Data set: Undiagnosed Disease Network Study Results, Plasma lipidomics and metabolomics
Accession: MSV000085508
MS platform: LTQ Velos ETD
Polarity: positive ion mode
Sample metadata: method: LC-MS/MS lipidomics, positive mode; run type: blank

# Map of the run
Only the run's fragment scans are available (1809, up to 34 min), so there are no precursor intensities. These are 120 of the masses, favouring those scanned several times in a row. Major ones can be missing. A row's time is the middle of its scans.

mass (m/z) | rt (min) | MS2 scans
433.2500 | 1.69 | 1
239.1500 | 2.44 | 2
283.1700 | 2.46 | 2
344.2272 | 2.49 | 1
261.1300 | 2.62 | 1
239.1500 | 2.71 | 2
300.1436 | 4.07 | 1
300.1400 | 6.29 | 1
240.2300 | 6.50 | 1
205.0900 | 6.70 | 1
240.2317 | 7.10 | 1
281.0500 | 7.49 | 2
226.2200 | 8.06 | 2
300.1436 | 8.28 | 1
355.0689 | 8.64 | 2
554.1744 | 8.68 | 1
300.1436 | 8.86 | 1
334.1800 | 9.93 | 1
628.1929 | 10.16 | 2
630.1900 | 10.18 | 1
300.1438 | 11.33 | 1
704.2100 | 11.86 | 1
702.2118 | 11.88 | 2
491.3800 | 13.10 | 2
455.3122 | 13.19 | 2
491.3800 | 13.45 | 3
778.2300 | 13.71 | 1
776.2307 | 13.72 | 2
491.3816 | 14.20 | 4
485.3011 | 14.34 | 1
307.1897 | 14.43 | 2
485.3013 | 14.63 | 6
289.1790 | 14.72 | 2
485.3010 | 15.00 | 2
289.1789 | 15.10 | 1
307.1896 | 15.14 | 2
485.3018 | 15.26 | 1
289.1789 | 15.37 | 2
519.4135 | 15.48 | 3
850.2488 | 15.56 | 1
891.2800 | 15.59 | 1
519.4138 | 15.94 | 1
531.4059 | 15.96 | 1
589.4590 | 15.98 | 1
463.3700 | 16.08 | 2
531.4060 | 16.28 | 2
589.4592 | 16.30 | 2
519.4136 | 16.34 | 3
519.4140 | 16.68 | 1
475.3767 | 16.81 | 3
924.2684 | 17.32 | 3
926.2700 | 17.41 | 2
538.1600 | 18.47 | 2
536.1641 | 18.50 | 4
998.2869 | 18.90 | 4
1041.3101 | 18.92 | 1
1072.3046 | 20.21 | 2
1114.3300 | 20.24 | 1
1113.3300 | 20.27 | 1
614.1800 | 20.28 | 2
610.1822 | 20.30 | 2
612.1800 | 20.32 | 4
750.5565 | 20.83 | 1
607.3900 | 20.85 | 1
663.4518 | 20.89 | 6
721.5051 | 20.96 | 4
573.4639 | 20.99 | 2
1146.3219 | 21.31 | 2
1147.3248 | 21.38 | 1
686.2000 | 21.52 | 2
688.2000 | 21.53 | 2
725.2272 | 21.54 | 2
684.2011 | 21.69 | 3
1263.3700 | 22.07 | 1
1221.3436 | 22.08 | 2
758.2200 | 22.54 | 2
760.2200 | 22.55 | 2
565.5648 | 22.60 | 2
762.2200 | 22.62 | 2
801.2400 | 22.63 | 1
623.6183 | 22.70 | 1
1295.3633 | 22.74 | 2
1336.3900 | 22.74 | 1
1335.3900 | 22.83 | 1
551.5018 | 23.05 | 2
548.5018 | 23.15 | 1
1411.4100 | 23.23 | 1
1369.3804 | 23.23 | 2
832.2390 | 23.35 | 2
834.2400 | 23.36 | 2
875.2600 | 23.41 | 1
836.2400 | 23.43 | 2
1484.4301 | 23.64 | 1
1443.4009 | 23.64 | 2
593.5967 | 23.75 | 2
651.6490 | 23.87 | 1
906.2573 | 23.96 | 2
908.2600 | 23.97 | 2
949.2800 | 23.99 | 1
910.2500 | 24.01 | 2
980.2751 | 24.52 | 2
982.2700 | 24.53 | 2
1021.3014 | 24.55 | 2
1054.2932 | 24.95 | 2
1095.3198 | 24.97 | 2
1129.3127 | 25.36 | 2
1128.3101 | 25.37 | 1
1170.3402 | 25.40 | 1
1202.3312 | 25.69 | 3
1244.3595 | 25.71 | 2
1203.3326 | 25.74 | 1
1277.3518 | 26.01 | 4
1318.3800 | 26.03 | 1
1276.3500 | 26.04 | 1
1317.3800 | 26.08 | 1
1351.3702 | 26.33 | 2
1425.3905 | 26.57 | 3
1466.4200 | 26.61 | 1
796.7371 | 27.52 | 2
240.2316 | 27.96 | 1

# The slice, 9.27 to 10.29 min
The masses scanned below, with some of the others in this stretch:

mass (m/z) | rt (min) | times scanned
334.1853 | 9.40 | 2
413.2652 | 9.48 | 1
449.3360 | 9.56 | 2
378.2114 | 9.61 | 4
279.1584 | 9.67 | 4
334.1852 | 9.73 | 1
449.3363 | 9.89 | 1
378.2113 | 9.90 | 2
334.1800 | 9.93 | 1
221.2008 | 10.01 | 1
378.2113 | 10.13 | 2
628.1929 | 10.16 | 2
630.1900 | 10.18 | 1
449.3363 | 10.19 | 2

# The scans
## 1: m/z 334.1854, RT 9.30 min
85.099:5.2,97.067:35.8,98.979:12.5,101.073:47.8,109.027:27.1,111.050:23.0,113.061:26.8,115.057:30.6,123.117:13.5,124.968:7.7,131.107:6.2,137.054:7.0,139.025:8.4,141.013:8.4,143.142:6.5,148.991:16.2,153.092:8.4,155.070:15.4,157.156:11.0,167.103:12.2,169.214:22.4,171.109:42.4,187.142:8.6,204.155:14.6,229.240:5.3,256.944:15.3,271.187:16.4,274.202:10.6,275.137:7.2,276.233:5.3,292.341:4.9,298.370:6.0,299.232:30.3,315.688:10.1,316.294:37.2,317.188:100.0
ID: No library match. Formula: undetermined. Fragments with one fitting formula: 131.107 C7H15O2+, 123.117 C9H15+.

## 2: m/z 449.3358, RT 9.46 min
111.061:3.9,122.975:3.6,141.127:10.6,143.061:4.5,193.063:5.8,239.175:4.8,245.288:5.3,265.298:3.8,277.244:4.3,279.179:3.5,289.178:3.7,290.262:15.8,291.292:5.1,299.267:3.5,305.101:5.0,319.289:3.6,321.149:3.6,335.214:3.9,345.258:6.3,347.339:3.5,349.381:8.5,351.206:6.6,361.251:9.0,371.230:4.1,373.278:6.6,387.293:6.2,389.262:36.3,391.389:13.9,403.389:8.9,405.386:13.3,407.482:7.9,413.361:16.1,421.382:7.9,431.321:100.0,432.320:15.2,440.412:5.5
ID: Ion formula probably C26H45N2O4+.

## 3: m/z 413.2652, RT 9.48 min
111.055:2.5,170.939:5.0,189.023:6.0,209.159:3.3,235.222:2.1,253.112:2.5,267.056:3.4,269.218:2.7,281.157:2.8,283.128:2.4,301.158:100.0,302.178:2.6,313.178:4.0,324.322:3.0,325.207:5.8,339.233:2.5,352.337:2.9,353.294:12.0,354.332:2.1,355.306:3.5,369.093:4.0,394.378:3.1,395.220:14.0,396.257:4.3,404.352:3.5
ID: Ion formula probably C24H38NaO4+. Another ion of the same compound would help confirm this. Some main peaks are unassigned, so the spectrum may be mixed.

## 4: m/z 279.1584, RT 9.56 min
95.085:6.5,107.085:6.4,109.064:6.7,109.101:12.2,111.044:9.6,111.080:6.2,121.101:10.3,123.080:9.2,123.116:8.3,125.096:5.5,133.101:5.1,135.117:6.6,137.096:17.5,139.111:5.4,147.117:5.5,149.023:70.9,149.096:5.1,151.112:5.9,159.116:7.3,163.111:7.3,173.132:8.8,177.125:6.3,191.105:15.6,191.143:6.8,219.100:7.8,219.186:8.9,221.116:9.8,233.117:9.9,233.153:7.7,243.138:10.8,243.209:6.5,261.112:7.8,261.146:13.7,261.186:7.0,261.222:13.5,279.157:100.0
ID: Ion C16H23O4+, likely [M+H]+ of C16H22O4; structure open. Confidence 1.00.
Fragment ions: 279.157 C16H23O4+ (precursor); 261.146 C16H21O3+ loss of H2O; 243.138 C16H19O2+ loss of 2 H2O; 233.153 C15H21O2+ loss of CH2O2; 233.117 C14H17O3+ loss of C2H6O; 221.116 C13H17O3+ loss of C3H6O; 219.100 C13H15O3+ loss of C3H8O; 191.143 C13H19O+ loss of C3H4O3; 191.105 C12H15O2+ loss of C4H8O2; 173.132 C13H17+; 163.111 C11H15O+; 159.116 C12H15+; 151.112 C10H15O+; 149.096 C10H13O+; 149.023 C8H5O3+; 147.117 C11H15+; 139.111 C9H15O+; 137.096 C9H13O+; 135.117 C10H15+; 133.101 C10H13+; 125.096 C8H13O+; 123.116 C9H15+; 123.080 C8H11O+; 121.101 C9H13+; 111.080 C7H11O+; 111.044 C6H7O2+; 109.101 C8H13+; 109.064 C7H9O+; 107.085 C8H11+; 95.085 C7H11+
Candidates for C16H22O4 [M+H]+, with the chance of each: Dibutyl phthalate, CCCCOC(=O)c1ccccc1C(=O)OCCCC 0.16; Octyl hydrogen phthalate, CCCCCCCCOC(=O)c1ccccc1C(=O)O 0.03; Diisobutyl phthalate, CC(C)COC(=O)c1ccccc1C(=O)OCC(C)C 0.03; Dibutyl terephthalate, CCCCOC(=O)c1ccc(C(=O)OCCCC)cc1 0.03; not listed 0.75

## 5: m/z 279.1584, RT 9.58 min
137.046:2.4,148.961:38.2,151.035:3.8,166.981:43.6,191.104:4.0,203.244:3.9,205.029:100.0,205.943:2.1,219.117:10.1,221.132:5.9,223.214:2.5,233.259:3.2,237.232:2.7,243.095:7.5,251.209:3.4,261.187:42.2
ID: Ion formula C16H23O4+; adduct and structure open. A better scan would help confirm this. Some main peaks are unassigned, so the spectrum may be mixed.

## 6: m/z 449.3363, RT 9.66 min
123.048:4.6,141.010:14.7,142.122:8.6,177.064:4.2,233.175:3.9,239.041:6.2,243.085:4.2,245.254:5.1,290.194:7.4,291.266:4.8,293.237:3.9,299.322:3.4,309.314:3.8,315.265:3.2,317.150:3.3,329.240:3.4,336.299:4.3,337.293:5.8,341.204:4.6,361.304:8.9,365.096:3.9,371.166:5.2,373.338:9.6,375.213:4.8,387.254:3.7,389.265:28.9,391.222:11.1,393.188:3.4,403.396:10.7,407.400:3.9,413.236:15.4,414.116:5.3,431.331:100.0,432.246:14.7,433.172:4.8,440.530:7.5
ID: Ion formula C26H45N2O4+; adduct and structure open.

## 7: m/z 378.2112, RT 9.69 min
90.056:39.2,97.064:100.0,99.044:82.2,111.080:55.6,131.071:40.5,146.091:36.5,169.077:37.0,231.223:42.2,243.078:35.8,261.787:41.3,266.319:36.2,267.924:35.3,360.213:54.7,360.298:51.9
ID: Ion formula probably C17H32NO8+. A better scan would help confirm this.

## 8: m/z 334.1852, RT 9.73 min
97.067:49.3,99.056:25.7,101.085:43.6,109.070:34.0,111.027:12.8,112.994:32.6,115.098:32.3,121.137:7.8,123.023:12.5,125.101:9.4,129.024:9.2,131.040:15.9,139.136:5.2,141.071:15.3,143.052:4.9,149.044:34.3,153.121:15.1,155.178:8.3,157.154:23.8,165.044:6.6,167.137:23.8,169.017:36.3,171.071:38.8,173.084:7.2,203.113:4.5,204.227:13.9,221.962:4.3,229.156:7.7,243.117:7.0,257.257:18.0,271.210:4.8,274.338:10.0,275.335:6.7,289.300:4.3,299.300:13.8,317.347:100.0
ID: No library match. Formula: undetermined. Fragments with one fitting formula: 141.071 C11H9+, 99.056 C4H7N2O+.

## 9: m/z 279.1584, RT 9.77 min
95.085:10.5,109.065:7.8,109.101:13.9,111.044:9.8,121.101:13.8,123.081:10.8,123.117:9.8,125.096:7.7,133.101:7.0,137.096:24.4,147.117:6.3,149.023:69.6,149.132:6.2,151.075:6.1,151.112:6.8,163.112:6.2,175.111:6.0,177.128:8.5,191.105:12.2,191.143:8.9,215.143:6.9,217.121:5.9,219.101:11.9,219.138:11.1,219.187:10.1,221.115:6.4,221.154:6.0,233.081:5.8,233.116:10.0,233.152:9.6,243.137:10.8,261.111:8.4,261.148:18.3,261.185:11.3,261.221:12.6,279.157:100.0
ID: Ion C16H23O4+, likely [M+H]+ of C16H22O4; structure open. Confidence 1.00.
Fragment ions: 279.157 C16H23O4+ (precursor); 261.148 C16H21O3+ loss of H2O; 243.137 C16H19O2+ loss of 2 H2O; 233.152 C15H21O2+ loss of CH2O2; 233.116 C14H17O3+ loss of C2H6O; 221.154 C14H21O2+ loss of C2H2O2; 219.138 C14H19O2+ loss of C2H4O2; 219.101 C13H15O3+ loss of C3H8O; 217.121 C14H17O2+ loss of C2H6O2; 215.143 C15H19O+ loss of CH2O2 + H2O; 191.143 C13H19O+ loss of C3H4O3; 177.128 C12H17O+; 175.111 C12H15O+; 163.112 C11H15O+; 151.112 C10H15O+; 151.075 C9H11O2+; 149.132 C11H17+; 149.023 C8H5O3+; 147.117 C11H15+; 137.096 C9H13O+; 133.101 C10H13+; 125.096 C8H13O+; 123.117 C9H15+; 123.081 C8H11O+; 121.101 C9H13+; 111.044 C6H7O2+; 109.101 C8H13+; 109.065 C7H9O+; 95.085 C7H11+
Candidates for C16H22O4 [M+H]+, with the chance of each: Dibutyl phthalate, CCCCOC(=O)c1ccccc1C(=O)OCCCC 0.17; Diisobutyl phthalate, CC(C)COC(=O)c1ccccc1C(=O)OCC(C)C 0.04; Octyl hydrogen phthalate, CCCCCCCCOC(=O)c1ccccc1C(=O)O 0.04; not listed 0.75

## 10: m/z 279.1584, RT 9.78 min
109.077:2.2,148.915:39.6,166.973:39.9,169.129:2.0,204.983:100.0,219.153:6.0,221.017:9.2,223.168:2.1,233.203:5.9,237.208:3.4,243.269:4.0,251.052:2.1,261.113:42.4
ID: Ion formula C16H23O4+; adduct and structure open. A better scan would help confirm this. Some main peaks are unassigned, so the spectrum may be mixed.

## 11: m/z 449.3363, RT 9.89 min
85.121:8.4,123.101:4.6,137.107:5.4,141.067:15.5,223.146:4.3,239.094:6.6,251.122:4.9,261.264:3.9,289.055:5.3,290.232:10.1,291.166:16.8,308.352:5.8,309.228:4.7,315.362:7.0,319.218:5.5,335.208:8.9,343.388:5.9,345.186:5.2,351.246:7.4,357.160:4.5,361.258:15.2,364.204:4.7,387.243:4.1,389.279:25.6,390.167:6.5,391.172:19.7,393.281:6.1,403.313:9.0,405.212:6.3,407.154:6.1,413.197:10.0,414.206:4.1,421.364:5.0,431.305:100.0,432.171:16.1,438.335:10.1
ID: Ion formula probably C26H45N2O4+. Confidence 0.57.
Fragment ions: 431.305 C26H41NO4+•; 389.279 C23H37N2O3+ loss of C3H8O; 290.232 C15H32NO4+; 141.067 C6H9N2O2+; 137.107 C8H13N2+

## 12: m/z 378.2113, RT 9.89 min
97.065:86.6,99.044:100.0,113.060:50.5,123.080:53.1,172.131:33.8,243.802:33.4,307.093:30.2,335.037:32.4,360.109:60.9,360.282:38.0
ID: Ion formula probably C17H32NO8+. A better scan would help confirm this. Confidence 0.74.
Fragment ions: 123.080 C8H11O+; 113.060 C6H9O2+; 99.044 C5H7O2+; 97.065 C6H9O+

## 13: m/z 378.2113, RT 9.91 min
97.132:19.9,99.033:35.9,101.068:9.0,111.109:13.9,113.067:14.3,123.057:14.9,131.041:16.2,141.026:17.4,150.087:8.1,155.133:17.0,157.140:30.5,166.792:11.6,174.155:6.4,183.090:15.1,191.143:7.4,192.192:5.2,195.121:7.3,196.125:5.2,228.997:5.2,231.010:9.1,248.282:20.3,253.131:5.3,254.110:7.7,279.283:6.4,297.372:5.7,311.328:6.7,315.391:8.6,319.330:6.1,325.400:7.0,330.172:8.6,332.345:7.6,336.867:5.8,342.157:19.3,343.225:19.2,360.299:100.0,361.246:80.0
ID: Ion formula probably C17H32NO8+. A better scan would help confirm this. Some main peaks are unassigned, so the spectrum may be mixed.

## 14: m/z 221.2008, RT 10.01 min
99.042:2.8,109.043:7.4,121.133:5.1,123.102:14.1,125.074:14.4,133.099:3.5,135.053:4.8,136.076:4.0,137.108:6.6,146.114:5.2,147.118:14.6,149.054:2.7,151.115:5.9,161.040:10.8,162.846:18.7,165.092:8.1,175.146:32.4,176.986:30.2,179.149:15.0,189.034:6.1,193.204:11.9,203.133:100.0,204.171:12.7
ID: Ion formula probably C14H25N2+. Some main peaks are unassigned, so the spectrum may be mixed.

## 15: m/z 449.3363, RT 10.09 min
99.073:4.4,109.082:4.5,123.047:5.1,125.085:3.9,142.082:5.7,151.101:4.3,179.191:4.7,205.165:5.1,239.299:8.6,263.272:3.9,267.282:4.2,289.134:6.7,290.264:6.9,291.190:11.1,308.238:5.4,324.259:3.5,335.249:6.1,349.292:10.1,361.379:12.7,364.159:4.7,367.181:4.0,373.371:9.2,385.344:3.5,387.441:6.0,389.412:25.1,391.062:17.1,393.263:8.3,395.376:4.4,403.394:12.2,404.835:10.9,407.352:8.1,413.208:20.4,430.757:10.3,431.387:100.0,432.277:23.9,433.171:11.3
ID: Ion formula probably C26H45N2O4+. A better scan would help confirm this. Some main peaks are unassigned, so the spectrum may be mixed.

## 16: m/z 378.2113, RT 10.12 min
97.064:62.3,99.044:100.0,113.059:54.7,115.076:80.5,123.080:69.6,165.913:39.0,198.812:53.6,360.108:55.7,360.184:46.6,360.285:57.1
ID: Ion formula probably C17H32NO8+. Confidence 0.50.
Fragment ions: 123.080 C8H11O+; 115.076 C6H11O2+; 113.059 C6H9O2+; 99.044 C5H7O2+; 97.064 C6H9O+

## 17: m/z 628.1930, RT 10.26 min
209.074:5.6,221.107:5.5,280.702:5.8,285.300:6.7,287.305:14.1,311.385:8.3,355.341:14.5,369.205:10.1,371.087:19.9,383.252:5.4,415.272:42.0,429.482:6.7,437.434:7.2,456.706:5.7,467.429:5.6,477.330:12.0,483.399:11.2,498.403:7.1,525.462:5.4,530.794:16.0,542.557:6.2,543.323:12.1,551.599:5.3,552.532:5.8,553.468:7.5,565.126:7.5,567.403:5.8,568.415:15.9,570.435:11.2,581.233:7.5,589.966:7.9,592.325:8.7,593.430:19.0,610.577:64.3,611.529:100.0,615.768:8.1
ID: Reads as siloxane background ion. A better scan would help confirm this. Confidence 0.89.

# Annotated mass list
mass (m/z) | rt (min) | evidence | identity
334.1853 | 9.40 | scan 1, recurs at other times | not assigned (perhaps background, or a peak's tail)
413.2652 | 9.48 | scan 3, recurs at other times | tentatively C24H38NaO4+ (the spectrum may be mixed) (perhaps background, or a peak's tail)
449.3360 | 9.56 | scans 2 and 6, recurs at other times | tentatively C26H45N2O4+ (perhaps background, or a peak's tail)
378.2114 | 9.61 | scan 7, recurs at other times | tentatively C17H32NO8+ (perhaps background, or a peak's tail)
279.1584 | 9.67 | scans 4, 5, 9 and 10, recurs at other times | probably C16H22O4 [M+H]+ (perhaps background, or a peak's tail)
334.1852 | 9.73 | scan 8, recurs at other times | not assigned (perhaps background, or a peak's tail)
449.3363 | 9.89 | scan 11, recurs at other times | tentatively C26H45N2O4+ (perhaps background, or a peak's tail)
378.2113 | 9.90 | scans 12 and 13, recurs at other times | tentatively C17H32NO8+ (perhaps background, or a peak's tail)
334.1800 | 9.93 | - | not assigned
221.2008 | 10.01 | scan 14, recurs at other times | tentatively C14H25N2+ (the spectrum may be mixed) (perhaps background, or a peak's tail)
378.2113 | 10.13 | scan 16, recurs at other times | tentatively C17H32NO8+ (perhaps background, or a peak's tail)
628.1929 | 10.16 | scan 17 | probably a siloxane background ion
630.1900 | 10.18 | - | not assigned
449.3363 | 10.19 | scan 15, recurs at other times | tentatively C26H45N2O4+ (the spectrum may be mixed) (perhaps background, or a peak's tail)